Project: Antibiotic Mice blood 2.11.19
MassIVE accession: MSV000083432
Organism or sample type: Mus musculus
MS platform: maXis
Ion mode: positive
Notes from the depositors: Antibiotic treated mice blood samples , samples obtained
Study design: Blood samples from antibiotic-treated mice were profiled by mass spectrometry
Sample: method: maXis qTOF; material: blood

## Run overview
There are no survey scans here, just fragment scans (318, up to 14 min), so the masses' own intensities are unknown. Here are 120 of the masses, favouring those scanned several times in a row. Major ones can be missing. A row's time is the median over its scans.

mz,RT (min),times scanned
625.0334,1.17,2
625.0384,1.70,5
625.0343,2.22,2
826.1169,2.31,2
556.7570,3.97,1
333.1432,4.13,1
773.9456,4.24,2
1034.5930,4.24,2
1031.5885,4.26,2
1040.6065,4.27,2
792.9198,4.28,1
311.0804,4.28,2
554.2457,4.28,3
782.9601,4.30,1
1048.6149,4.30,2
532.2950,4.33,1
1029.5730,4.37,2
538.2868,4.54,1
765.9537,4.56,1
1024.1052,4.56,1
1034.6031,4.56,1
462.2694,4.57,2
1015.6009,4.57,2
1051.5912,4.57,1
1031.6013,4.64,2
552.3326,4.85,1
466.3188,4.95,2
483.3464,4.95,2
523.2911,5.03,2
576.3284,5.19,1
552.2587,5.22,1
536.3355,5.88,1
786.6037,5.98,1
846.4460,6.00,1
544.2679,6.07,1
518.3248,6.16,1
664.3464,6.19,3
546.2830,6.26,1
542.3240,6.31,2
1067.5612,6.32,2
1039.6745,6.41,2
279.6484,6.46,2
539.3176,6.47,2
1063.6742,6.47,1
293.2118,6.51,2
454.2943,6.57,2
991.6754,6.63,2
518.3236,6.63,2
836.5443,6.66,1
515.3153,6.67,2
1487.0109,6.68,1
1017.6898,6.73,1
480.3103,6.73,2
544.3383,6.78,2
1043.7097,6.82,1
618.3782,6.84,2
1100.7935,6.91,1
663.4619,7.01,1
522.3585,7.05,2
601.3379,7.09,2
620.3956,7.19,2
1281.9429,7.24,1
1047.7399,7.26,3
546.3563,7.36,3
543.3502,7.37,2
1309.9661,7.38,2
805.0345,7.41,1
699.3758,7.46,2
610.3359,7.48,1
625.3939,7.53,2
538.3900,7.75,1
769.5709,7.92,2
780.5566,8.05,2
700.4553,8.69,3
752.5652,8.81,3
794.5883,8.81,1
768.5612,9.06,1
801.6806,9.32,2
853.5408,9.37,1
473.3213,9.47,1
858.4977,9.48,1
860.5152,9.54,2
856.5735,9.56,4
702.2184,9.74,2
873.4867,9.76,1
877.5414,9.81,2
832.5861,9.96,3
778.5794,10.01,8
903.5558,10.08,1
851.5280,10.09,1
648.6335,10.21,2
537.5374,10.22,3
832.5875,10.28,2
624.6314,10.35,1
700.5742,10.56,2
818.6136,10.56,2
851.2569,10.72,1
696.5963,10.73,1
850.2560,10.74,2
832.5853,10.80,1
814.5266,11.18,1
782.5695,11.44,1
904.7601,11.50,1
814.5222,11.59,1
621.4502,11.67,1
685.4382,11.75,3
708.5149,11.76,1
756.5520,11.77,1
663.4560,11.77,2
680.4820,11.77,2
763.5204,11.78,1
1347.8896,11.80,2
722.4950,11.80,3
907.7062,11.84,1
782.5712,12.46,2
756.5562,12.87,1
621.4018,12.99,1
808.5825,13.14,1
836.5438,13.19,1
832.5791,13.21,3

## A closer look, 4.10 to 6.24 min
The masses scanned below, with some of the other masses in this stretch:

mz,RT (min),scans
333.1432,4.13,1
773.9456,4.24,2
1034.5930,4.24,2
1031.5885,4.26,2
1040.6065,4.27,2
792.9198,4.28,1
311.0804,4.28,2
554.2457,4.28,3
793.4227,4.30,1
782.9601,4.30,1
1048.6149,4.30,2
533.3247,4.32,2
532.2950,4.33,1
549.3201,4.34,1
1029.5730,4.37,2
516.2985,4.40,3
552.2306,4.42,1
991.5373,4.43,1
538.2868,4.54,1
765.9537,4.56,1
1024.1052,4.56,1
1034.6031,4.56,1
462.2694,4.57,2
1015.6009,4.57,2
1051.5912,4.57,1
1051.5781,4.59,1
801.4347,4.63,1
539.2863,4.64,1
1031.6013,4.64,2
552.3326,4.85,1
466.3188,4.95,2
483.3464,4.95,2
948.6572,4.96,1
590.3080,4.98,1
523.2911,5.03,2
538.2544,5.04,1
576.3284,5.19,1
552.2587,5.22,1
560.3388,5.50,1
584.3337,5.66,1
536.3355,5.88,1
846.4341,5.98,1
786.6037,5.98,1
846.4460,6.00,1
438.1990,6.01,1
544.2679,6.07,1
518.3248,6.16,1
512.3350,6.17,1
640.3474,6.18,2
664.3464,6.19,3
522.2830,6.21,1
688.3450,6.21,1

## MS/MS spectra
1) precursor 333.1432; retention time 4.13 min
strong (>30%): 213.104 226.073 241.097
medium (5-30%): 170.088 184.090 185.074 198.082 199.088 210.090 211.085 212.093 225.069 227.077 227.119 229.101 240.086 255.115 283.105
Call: Ion C17H21N2O5+, likely [M+H]+ of C17H20N2O5; structure open. Estimated probability 0.89.
Peak formulas, by exact mass:
283.105 = C16H15N2O3+
255.115 = C15H15N2O2+ (C2H6O3 lost)
241.097 = C14H13N2O2+ (C3H8O3 lost)
240.086 = C11H14NO5+ (C6H7N lost)
227.119 = C14H15N2O+
213.104 = C13H13N2O+
212.093 = C10H14NO4+
211.085 = C13H11N2O+
210.090 = C14H12NO+

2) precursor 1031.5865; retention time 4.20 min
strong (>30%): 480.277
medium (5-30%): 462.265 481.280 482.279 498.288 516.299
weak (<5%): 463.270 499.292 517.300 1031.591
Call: The ion is C52H91N2O14S2+. Estimated probability 1.00. Likely class: Steroids and steroid derivatives.

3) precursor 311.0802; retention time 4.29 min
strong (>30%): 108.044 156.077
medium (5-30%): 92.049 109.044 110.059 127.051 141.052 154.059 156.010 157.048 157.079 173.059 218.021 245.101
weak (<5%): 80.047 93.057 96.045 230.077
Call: [M+H]+ of C12H14N4O4S, probably Sulfadimethoxine, COc1cc(NS(=O)(=O)c2ccc(N)cc2)nc(OC)n1. Estimated probability 0.76.
Peak formulas, by exact mass:
245.101 = C12H13N4O2+ (H2O2S lost)
156.077 = C6H10N3O2+ (*Nc1cc(OC)nc(OC)n1)
127.051 = C5H7N2O2+
110.059 = C6H8NO+
109.044 = C2H9N2OS+
108.044 = C6H6NO+
96.045 = C5H6NO+
92.049 = C6H6N+ (*c1ccc(N)cc1)
Chance of each structure for C12H14N4O4S [M+H]+:
Sulfadimethoxine, COc1cc(NS(=O)(=O)c2ccc(N)cc2)nc(OC)n1 (76%)
sulphamoprine, COc1cc(OC)nc(NS(=O)(=O)c2ccc(N)cc2)n1 (9%)
Sulfadoxine, COc1ncnc(NS(=O)(=O)c2ccc(N)cc2)c1OC (5%)
something else (10%)

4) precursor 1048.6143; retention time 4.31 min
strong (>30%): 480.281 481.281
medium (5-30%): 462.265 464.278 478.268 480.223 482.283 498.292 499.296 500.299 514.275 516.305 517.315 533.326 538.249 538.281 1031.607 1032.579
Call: The ion is C52H94N3O14S2+. This ion alone may not settle the call. Estimated probability 0.95.
Peak formulas, by exact mass:
1032.579 = C51H90N3O14S2+ (CH4 lost)

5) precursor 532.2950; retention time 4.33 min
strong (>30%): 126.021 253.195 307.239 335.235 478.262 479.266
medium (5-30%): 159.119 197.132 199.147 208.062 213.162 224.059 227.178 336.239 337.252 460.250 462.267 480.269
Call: Ion C26H46NO8S+, likely [M+H]+ of C26H45NO8S; structure open. Estimated probability 0.93. Likely class: Steroids and steroid derivatives.
Peak formulas, by exact mass:
478.262 = C26H40NO5S+ (3 H2O lost)
460.250 = C26H38NO4S+
335.235 = C24H31O+
307.239 = C23H31+
253.195 = C19H25+
227.178 = C17H23+
224.059 = C7H14NO5S+
213.162 = C16H21+
199.147 = C15H19+
197.132 = C15H17+
159.119 = C9H19S+
126.021 = C2H8NO3S+
Chance of each structure for C26H45NO8S [M+H]+:
CC(CC(O)C(=O)NCCS(=O)(=O)O)C1CC(O)C2C3C(O)CC4CC(O)CCC4(C)C3CCC12C (9%)
CC(CC(O)C(=O)NCCS(=O)(=O)O)C1CCC2C3C(O)C(O)C4CC(O)CCC4(C)C3CCC12C (in silico) (8%)
something else (83%)

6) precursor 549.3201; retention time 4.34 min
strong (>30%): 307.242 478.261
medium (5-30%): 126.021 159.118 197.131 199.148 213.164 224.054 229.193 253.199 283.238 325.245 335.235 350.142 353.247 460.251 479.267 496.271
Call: Comes out with scan 5, and the two masses fit one molecule, C26H45NO8S, as [M+H]+ there and [M+NH4]+ here. So this ion is probably C26H49N2O8S+.
Peak formulas, by exact mass:
496.271 = C26H42NO6S+ (2 H2O + NH3 lost)
478.261 = C26H40NO5S+
460.251 = C26H38NO4S+
325.245 = C18H33N2O3+
283.238 = C16H31N2O2+
253.199 = C16H29S+
199.148 = C15H19+
197.131 = C15H17+
159.118 = C12H15+
126.021 = C2H8NO3S+
Chance of each structure for C26H45NO8S [M+NH4]+:
CC(CC(O)C(=O)NCCS(=O)(=O)O)C1CCC2C3C(O)CC4CC(O)CCC4(C)C3CC(O)C12C (27%)
CC(CC(O)C(=O)NCCS(=O)(=O)O)C1CC(O)C2C3C(O)CC4CC(O)CCC4(C)C3CCC12C (6%)
something else (67%)

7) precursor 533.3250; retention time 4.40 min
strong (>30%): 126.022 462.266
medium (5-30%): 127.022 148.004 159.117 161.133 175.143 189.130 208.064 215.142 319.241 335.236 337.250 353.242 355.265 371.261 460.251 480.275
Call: [M+NH4]+ of C26H45NO7S; probably taurohyocholic acid, CC(CCC(=O)NCCS(=O)(=O)O)C1CCC2C3C(O)C(O)C4CC(O)CCC4(C)C3CCC12C or a near isomer. Estimated probability 0.74. Likely class: Steroids and steroid derivatives.
Peak formulas, by exact mass:
480.275 = C26H42NO5S+ (2 H2O + NH3 lost)
462.266 = C26H40NO4S+
215.142 = C15H19O+
208.064 = C7H14NO4S+
189.130 = C10H21OS+
175.143 = C8H19N2O2+
161.133 = C12H17+
159.117 = C12H15+
127.022 = C6H7OS+
126.022 = C2H8NO3S+
Chance of each structure for C26H45NO7S [M+NH4]+:
taurohyocholic acid, CC(CCC(=O)NCCS(=O)(=O)O)C1CCC2C3C(O)C(O)C4CC(O)CCC4(C)C3CCC12C (35%)
CC(CCC(=O)NCCS(=O)(=O)O)C1CCC2C3(O)CCC4CC(O)CCC4(C)C3CC(O)C12C (13%)
CC(CCC(=O)NCCS(=O)(=O)O)C1CCC2(O)C3C(O)CC4CC(O)CCC4(C)C3CCC12C (5%)
something else (47%)

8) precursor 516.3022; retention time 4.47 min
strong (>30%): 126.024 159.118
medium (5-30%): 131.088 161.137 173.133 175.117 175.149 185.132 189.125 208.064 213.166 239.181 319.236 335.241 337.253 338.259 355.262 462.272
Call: Appears at about the same time as scan 7, and together they fit one molecule, C26H45NO7S, as [M+NH4]+ there and [M+H]+ here. [M+H]+ of C26H45NO7S; probably taurohyocholic acid, CC(CCC(=O)NCCS(=O)(=O)O)C1CCC2C3C(O)C(O)C4CC(O)CCC4(C)C3CCC12C or a near isomer. Estimated probability 0.84. Likely class: Steroids and steroid derivatives.
Peak formulas, by exact mass:
462.272 = C26H40NO4S+ (3 H2O lost)
208.064 = C7H14NO4S+
189.125 = C13H17O+
185.132 = C14H17+
175.149 = C13H19+
175.117 = C9H19OS+
173.133 = C13H17+
161.137 = C9H21S+
159.118 = C12H15+
131.088 = C7H15S+
126.024 = C2H8NO3S+
Chance of each structure for C26H45NO7S [M+H]+:
taurohyocholic acid, CC(CCC(=O)NCCS(=O)(=O)O)C1CCC2C3C(O)C(O)C4CC(O)CCC4(C)C3CCC12C (46%)
CC(CCC(=O)NCCS(=O)(=O)O)C1CCC2C3(O)CCC4CC(O)CCC4(C)C3CC(O)C12C (7%)
CC(CCC(=O)NCCS(=O)(=O)O)C1CCC2(O)C3C(O)CC4CC(O)CCC4(C)C3CCC12C (4%)
something else (43%)

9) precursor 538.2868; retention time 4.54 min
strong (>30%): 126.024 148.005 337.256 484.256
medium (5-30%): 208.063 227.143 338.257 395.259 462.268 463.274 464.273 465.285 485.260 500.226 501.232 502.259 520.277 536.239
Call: Tentative composition C26H45NNaO7S+. This scan alone may not settle the call. Estimated probability 0.70.
Peak formulas, by exact mass:
208.063 = C7H14NO4S+

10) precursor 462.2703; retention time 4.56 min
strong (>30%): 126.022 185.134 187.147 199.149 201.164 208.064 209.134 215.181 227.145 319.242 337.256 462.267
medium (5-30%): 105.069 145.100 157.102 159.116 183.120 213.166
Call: Tentative composition C26H40NO4S+. Estimated probability 0.64.
Peak formulas, by exact mass:
462.267 = C26H40NO4S+ precursor
208.064 = C7H14NO4S+
201.164 = C15H21+
187.147 = C14H19+
183.120 = C11H19S+
159.116 = C12H15+
157.102 = C12H13+
145.100 = C11H13+
126.022 = C2H8NO3S+
105.069 = C8H9+

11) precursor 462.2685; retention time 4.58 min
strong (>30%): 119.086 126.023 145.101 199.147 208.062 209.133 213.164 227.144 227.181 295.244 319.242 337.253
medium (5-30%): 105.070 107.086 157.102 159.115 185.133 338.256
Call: Tentative composition C26H40NO4S+. Estimated probability 0.64.
Peak formulas, by exact mass:
199.147 = C15H19+
159.115 = C12H15+
157.102 = C12H13+
145.101 = C11H13+
126.023 = C2H8NO3S+
119.086 = C9H11+
107.086 = C8H11+
105.070 = C8H9+

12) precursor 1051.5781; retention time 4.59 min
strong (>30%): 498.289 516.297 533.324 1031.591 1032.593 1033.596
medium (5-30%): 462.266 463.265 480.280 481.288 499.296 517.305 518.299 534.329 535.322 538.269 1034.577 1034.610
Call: Tentative composition C54H89N2O14P2+. This spectrum alone may not be enough to confirm it. Much of the strong signal is not assigned to this ion.

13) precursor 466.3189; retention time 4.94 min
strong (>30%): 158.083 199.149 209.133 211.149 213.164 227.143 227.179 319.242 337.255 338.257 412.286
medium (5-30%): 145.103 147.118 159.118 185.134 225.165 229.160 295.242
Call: [M+H]+ of C26H43NO6, probably glycocholic acid, CC(CCC(=O)NCC(=O)O)C1CCC2C3C(O)CC4CC(O)CCC4(C)C3CC(O)C12C. Estimated probability 0.88. Likely class: Steroids and steroid derivatives.
Peak formulas, by exact mass:
412.286 = C26H38NO3+ (3 H2O lost)
319.242 = C24H31+
229.160 = C16H21O+
227.179 = C17H23+
227.143 = C16H19O+
225.165 = C17H21+
213.164 = C16H21+
211.149 = C16H19+
209.133 = C16H17+
199.149 = C15H19+
185.134 = C14H17+
159.118 = C12H15+
158.083 = C7H12NO3+ (*C(C)CCC(=O)NCC(=O)O)
147.118 = C11H15+
145.103 = C11H13+
Chance of each structure for C26H43NO6 [M+H]+:
glycocholic acid, CC(CCC(=O)NCC(=O)O)C1CCC2C3C(O)CC4CC(O)CCC4(C)C3CC(O)C12C (88%)
something else (12%)

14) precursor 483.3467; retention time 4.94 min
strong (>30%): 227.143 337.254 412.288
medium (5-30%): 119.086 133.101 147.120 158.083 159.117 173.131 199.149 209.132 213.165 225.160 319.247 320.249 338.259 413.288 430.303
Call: Appears at about the same time as scan 13, and together they fit one molecule, C26H43NO6, as [M+H]+ there and [M+NH4]+ here. [M+NH4]+ of C26H43NO6; best candidate, uncertain: glycocholic acid, CC(CCC(=O)NCC(=O)O)C1CCC2C3C(O)CC4CC(O)CCC4(C)C3CC(O)C12C. Estimated probability 0.68. Likely class: Steroids and steroid derivatives.
Peak formulas, by exact mass:
412.288 = C26H38NO3+
337.254 = C24H33O+
319.247 = C17H35O5+
227.143 = C16H19O+
225.160 = C12H21N2O2+
213.165 = C16H21+
209.132 = C16H17+
199.149 = C15H19+
173.131 = C13H17+
159.117 = C12H15+
133.101 = C10H13+
119.086 = C9H11+
Chance of each structure for C26H43NO6 [M+NH4]+:
glycocholic acid, CC(CCC(=O)NCC(=O)O)C1CCC2C3C(O)CC4CC(O)CCC4(C)C3CC(O)C12C (68%)
glycohyocholic acid, CC(CCC(=O)NCC(=O)O)C1CCC2C3C(O)C(O)C4CC(O)CCC4(C)C3CCC12C (6%)
CC(CCC(=O)NCC(=O)O)C1CCC2C3(O)CCC4CC(O)CCC4(C)C3CC(O)C12C (3%)
something else (23%)

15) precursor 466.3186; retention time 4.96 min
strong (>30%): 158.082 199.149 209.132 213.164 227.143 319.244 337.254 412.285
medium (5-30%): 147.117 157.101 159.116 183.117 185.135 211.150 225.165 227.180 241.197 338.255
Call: [M+H]+ of C26H43NO6, probably glycocholic acid, CC(CCC(=O)NCC(=O)O)C1CCC2C3C(O)CC4CC(O)CCC4(C)C3CC(O)C12C. Estimated probability 0.88. Likely class: Steroids and steroid derivatives.
Peak formulas, by exact mass:
412.285 = C26H38NO3+ (3 H2O lost)
241.197 = C18H25+
227.180 = C17H23+
227.143 = C16H19O+
225.165 = C17H21+
213.164 = C16H21+
211.150 = C16H19+
209.132 = C16H17+
199.149 = C15H19+
183.117 = C14H15+
159.116 = C12H15+
158.082 = C7H12NO3+ (*C(C)CCC(=O)NCC(=O)O)
157.101 = C12H13+
147.117 = C11H15+
Chance of each structure for C26H43NO6 [M+H]+:
glycocholic acid, CC(CCC(=O)NCC(=O)O)C1CCC2C3C(O)CC4CC(O)CCC4(C)C3CC(O)C12C (88%)
something else (12%)

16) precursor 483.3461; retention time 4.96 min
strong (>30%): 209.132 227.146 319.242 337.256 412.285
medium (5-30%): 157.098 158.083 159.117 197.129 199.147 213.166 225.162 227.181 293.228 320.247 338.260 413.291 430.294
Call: Comes out with scan 13, and together they fit one molecule, C26H43NO6, as [M+H]+ there and [M+NH4]+ here. [M+NH4]+ of C26H43NO6; best candidate, uncertain: glycocholic acid, CC(CCC(=O)NCC(=O)O)C1CCC2C3C(O)CC4CC(O)CCC4(C)C3CC(O)C12C. Estimated probability 0.69. Likely class: Steroids and steroid derivatives.
Peak formulas, by exact mass:
430.294 = C26H40NO4+ (2 H2O + NH3 lost)
412.285 = C26H38NO3+
319.242 = C24H31+
227.181 = C17H23+
213.166 = C16H21+
209.132 = C16H17+
199.147 = C15H19+
197.129 = C10H17N2O2+
159.117 = C12H15+
157.098 = C7H13N2O2+
Chance of each structure for C26H43NO6 [M+NH4]+:
glycocholic acid, CC(CCC(=O)NCC(=O)O)C1CCC2C3C(O)CC4CC(O)CCC4(C)C3CC(O)C12C (69%)
glycohyocholic acid, CC(CCC(=O)NCC(=O)O)C1CCC2C3C(O)C(O)C4CC(O)CCC4(C)C3CCC12C (6%)
CC(CCC(=O)NCC(=O)O)C1CCC2C3(O)CCC4CC(O)CCC4(C)C3CC(O)C12C (3%)
something else (22%)

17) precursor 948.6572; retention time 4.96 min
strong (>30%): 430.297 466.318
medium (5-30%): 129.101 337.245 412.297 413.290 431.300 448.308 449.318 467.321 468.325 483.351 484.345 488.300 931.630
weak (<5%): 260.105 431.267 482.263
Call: Appears at about the same time as scan 13, and together they fit one molecule, C26H43NO6, as [M+H]+ there and [2M+NH4]+ here. [2M+NH4]+ of C26H43NO6, probably glycocholic acid, CC(CCC(=O)NCC(=O)O)C1CCC2C3C(O)CC4CC(O)CCC4(C)C3CC(O)C12C. Estimated probability 0.77. Likely class: Steroids and steroid derivatives. This ion alone may not settle the call.
Peak formulas, by exact mass:
931.630 = C52H87N2O12+ (NH3 lost)
448.308 = C26H42NO5+
430.297 = C26H40NO4+
129.101 = C6H13N2O+

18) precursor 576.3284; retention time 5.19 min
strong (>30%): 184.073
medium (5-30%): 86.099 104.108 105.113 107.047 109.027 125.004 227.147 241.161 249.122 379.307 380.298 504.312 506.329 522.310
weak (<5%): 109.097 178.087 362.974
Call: Ion C28H51NO9P+, likely [M+H]+ of C28H50NO9P; structure open. Estimated probability 0.76. Likely class: Glycerophospholipids.
Peak formulas, by exact mass:
379.307 = C20H43O6+
241.161 = C17H21O+
178.087 = C10H12NO2+
109.027 = C6H5O2+
104.108 = C5H14NO+

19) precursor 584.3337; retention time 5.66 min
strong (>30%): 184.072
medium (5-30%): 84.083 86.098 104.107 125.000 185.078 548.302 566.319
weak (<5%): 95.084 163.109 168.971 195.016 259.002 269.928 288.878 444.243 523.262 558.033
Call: A weak lead: LPC 22:6;O, C30H50NO8P, [M+H]+. Estimated probability 0.56.
Peak formulas, by exact mass:
566.319 = C30H49NO7P+ (H2O lost)
185.078 = C9H13O4+
125.000 = C2H6O4P+
104.107 = C5H14NO+
86.098 = C5H12N+

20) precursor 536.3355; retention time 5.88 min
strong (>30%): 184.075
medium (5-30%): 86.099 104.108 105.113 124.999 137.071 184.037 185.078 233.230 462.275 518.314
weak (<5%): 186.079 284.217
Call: A weak lead: LPC 18:2;O, C26H50NO8P, [M+H]+. Estimated probability 0.91.
Peak formulas, by exact mass:
124.999 = C2H6O4P+
104.108 = C5H14NO+

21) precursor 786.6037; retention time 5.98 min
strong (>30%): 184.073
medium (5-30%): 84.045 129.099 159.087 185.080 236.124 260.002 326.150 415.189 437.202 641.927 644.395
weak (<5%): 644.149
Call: Tentative composition C44H85NO8P+. Estimated probability 0.82. Likely class: Glycerophospholipids.
Peak formulas, by exact mass:
185.080 = C9H13O4+
84.045 = C4H6NO+

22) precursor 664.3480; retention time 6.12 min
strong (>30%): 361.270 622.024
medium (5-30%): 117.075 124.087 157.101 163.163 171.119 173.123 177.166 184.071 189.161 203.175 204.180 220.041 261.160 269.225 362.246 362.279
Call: Ion C31H55NO12P+, likely [M+H]+ of C31H54NO12P; structure open. This scan alone may not settle the call. Estimated probability 0.84.
Peak formulas, by exact mass:
362.279 = C19H41NO3P+
361.270 = C23H37O3+
269.225 = C20H29+
157.101 = C12H13+
Chance of each structure for C31H54NO12P [M+H]+:
CCCCCC=CCC=CCC=CCC=CCCCC(=O)OC(CO)COP(=O)(O)OCCNCC1(O)OCC(O)C(O)C1O (in silico) (13%)
CCCCCC=CCC=CCC=CCC=CCCCC(=O)OCC(O)COP(=O)(O)OCCNCC1(O)OCC(O)C(O)C1O (in silico) (4%)
something else (83%)

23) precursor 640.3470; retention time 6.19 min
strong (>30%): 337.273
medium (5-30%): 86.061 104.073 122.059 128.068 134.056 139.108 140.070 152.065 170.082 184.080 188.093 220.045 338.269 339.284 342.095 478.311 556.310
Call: Tentatively Hexosyl LPE 18:2, CCCCCC=CCC=CCCCCCCCC(=O)OC(CO)COP(=O)(O)OCCNC1OC(CO)C(O)C(O)C1O or a related isomer (C29H54NO12P, [M+H]+). Estimated probability 0.56.
Peak formulas, by exact mass:
338.269 = C20H36NO3+
337.273 = C21H37O3+
220.045 = C7H10NO7+
188.093 = C8H14NO4+
170.082 = C8H12NO3+
140.070 = C7H10NO2+
122.059 = C7H8NO+
86.061 = C4H8NO+
Chance of each structure for C29H54NO12P [M+H]+:
Hexosyl LPE 18:2, CCCCCC=CCC=CCCCCCCCC(=O)OC(CO)COP(=O)(O)OCCNC1OC(CO)C(O)C(O)C1O (24%)
CCCCCC=CCC=CCCCCCCCC(=O)OCC(O)COP(=O)(O)OCCNCC1(O)OCC(O)C(O)C1O (12%)
CCCCCC=CCC=CCCCCCCCC(=O)OC(CO)COP(=O)(O)OCCNCC1(O)OCC(O)C(O)C1O (11%)
something else (53%)

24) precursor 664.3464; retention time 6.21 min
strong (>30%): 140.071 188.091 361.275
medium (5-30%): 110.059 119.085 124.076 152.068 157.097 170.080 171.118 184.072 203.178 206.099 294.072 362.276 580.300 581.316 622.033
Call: Ion C31H55NO12P+, likely [M+H]+ of C31H54NO12P; structure open. Estimated probability 0.85.
Peak formulas, by exact mass:
580.300 = C30H47NO8P+
361.275 = C23H37O3+
294.072 = C10H17NO7P+
203.178 = C15H23+
188.091 = C8H14NO4+
171.118 = C13H15+
170.080 = C8H12NO3+
140.071 = C7H10NO2+
124.076 = C7H10NO+
119.085 = C9H11+
110.059 = C6H8NO+
Chance of each structure for C31H54NO12P [M+H]+:
CCCCCC=CCC=CCC=CCC=CCCCC(=O)OC(CO)COP(=O)(O)OCCNCC1(O)OCC(O)C(O)C1O (in silico) (16%)
CCCCCC=CCC=CCC=CCC=CCCCC(=O)OCC(O)COP(=O)(O)OCCNCC1(O)OCC(O)C(O)C1O (in silico) (5%)
something else (79%)

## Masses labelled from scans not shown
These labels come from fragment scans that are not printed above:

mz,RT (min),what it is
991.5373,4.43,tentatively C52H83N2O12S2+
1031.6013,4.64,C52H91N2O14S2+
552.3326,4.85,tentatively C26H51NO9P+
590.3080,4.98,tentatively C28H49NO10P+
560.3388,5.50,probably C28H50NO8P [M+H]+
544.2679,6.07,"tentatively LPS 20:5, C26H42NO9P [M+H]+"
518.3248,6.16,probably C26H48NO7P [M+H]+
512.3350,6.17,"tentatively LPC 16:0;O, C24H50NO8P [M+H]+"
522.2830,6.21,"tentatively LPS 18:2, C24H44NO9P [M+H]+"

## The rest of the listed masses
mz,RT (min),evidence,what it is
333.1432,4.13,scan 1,probably C17H20N2O5 [M+H]+
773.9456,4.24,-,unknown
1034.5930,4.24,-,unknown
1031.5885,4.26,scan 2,C52H91N2O14S2+
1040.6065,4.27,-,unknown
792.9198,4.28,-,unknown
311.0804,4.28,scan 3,"likely Sulfadimethoxine, C12H14N4O4S [M+H]+, often an added standard"
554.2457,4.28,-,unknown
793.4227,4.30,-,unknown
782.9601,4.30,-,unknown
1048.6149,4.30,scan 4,probably C52H94N3O14S2+
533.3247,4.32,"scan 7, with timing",probably [M+NH4]+ of the molecule that gives 516.2985 (likely taurohyocholic acid or an isomer)
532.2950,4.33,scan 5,probably C26H45NO8S [M+H]+
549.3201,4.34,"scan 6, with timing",probably [M+NH4]+ of the molecule that gives 532.2950 (C26H45NO8S)
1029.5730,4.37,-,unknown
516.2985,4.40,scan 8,"likely taurohyocholic acid or an isomer, C26H45NO7S [M+H]+"
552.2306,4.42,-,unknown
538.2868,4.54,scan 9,tentatively C26H45NNaO7S+
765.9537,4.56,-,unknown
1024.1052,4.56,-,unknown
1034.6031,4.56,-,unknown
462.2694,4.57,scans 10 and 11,tentatively C26H40NO4S+
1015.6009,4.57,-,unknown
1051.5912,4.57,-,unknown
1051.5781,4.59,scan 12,tentatively C54H89N2O14P2+ (the spectrum may be mixed)
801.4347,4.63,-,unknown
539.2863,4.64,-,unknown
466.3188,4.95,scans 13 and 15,"likely glycocholic acid, C26H43NO6 [M+H]+"
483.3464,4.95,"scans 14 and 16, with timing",probably [M+NH4]+ of the molecule that gives 466.3188 (likely glycocholic acid)
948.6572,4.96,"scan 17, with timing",probably [2M+NH4]+ of the molecule that gives 466.3188 (likely glycocholic acid)
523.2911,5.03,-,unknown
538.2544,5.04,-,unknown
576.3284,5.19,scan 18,probably C28H50NO9P [M+H]+
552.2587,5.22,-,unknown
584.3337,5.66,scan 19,"tentatively LPC 22:6;O, C30H50NO8P [M+H]+"
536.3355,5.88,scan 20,"tentatively LPC 18:2;O, C26H50NO8P [M+H]+"
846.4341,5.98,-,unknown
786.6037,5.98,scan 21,tentatively C44H85NO8P+
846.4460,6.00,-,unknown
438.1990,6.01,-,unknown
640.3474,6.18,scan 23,"tentatively Hexosyl LPE 18:2 or an isomer, C29H54NO12P [M+H]+"
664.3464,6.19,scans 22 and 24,probably C31H54NO12P [M+H]+
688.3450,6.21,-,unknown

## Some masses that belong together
- At 4.33 min, 2 masses probably come from one molecule, C26H45NO8S: 532.2950 [M+H]+ and 549.3201 [M+NH4]+.
- At 4.40 min, 2 masses probably come from one molecule, likely taurohyocholic acid or an isomer (C26H45NO7S): 516.2985 [M+H]+ and 533.3247 [M+NH4]+.
- At 4.95 min, 3 masses probably come from one molecule, likely glycocholic acid (C26H43NO6): 466.3188 [M+H]+, 483.3464 [M+NH4]+ and 948.6572 [2M+NH4]+.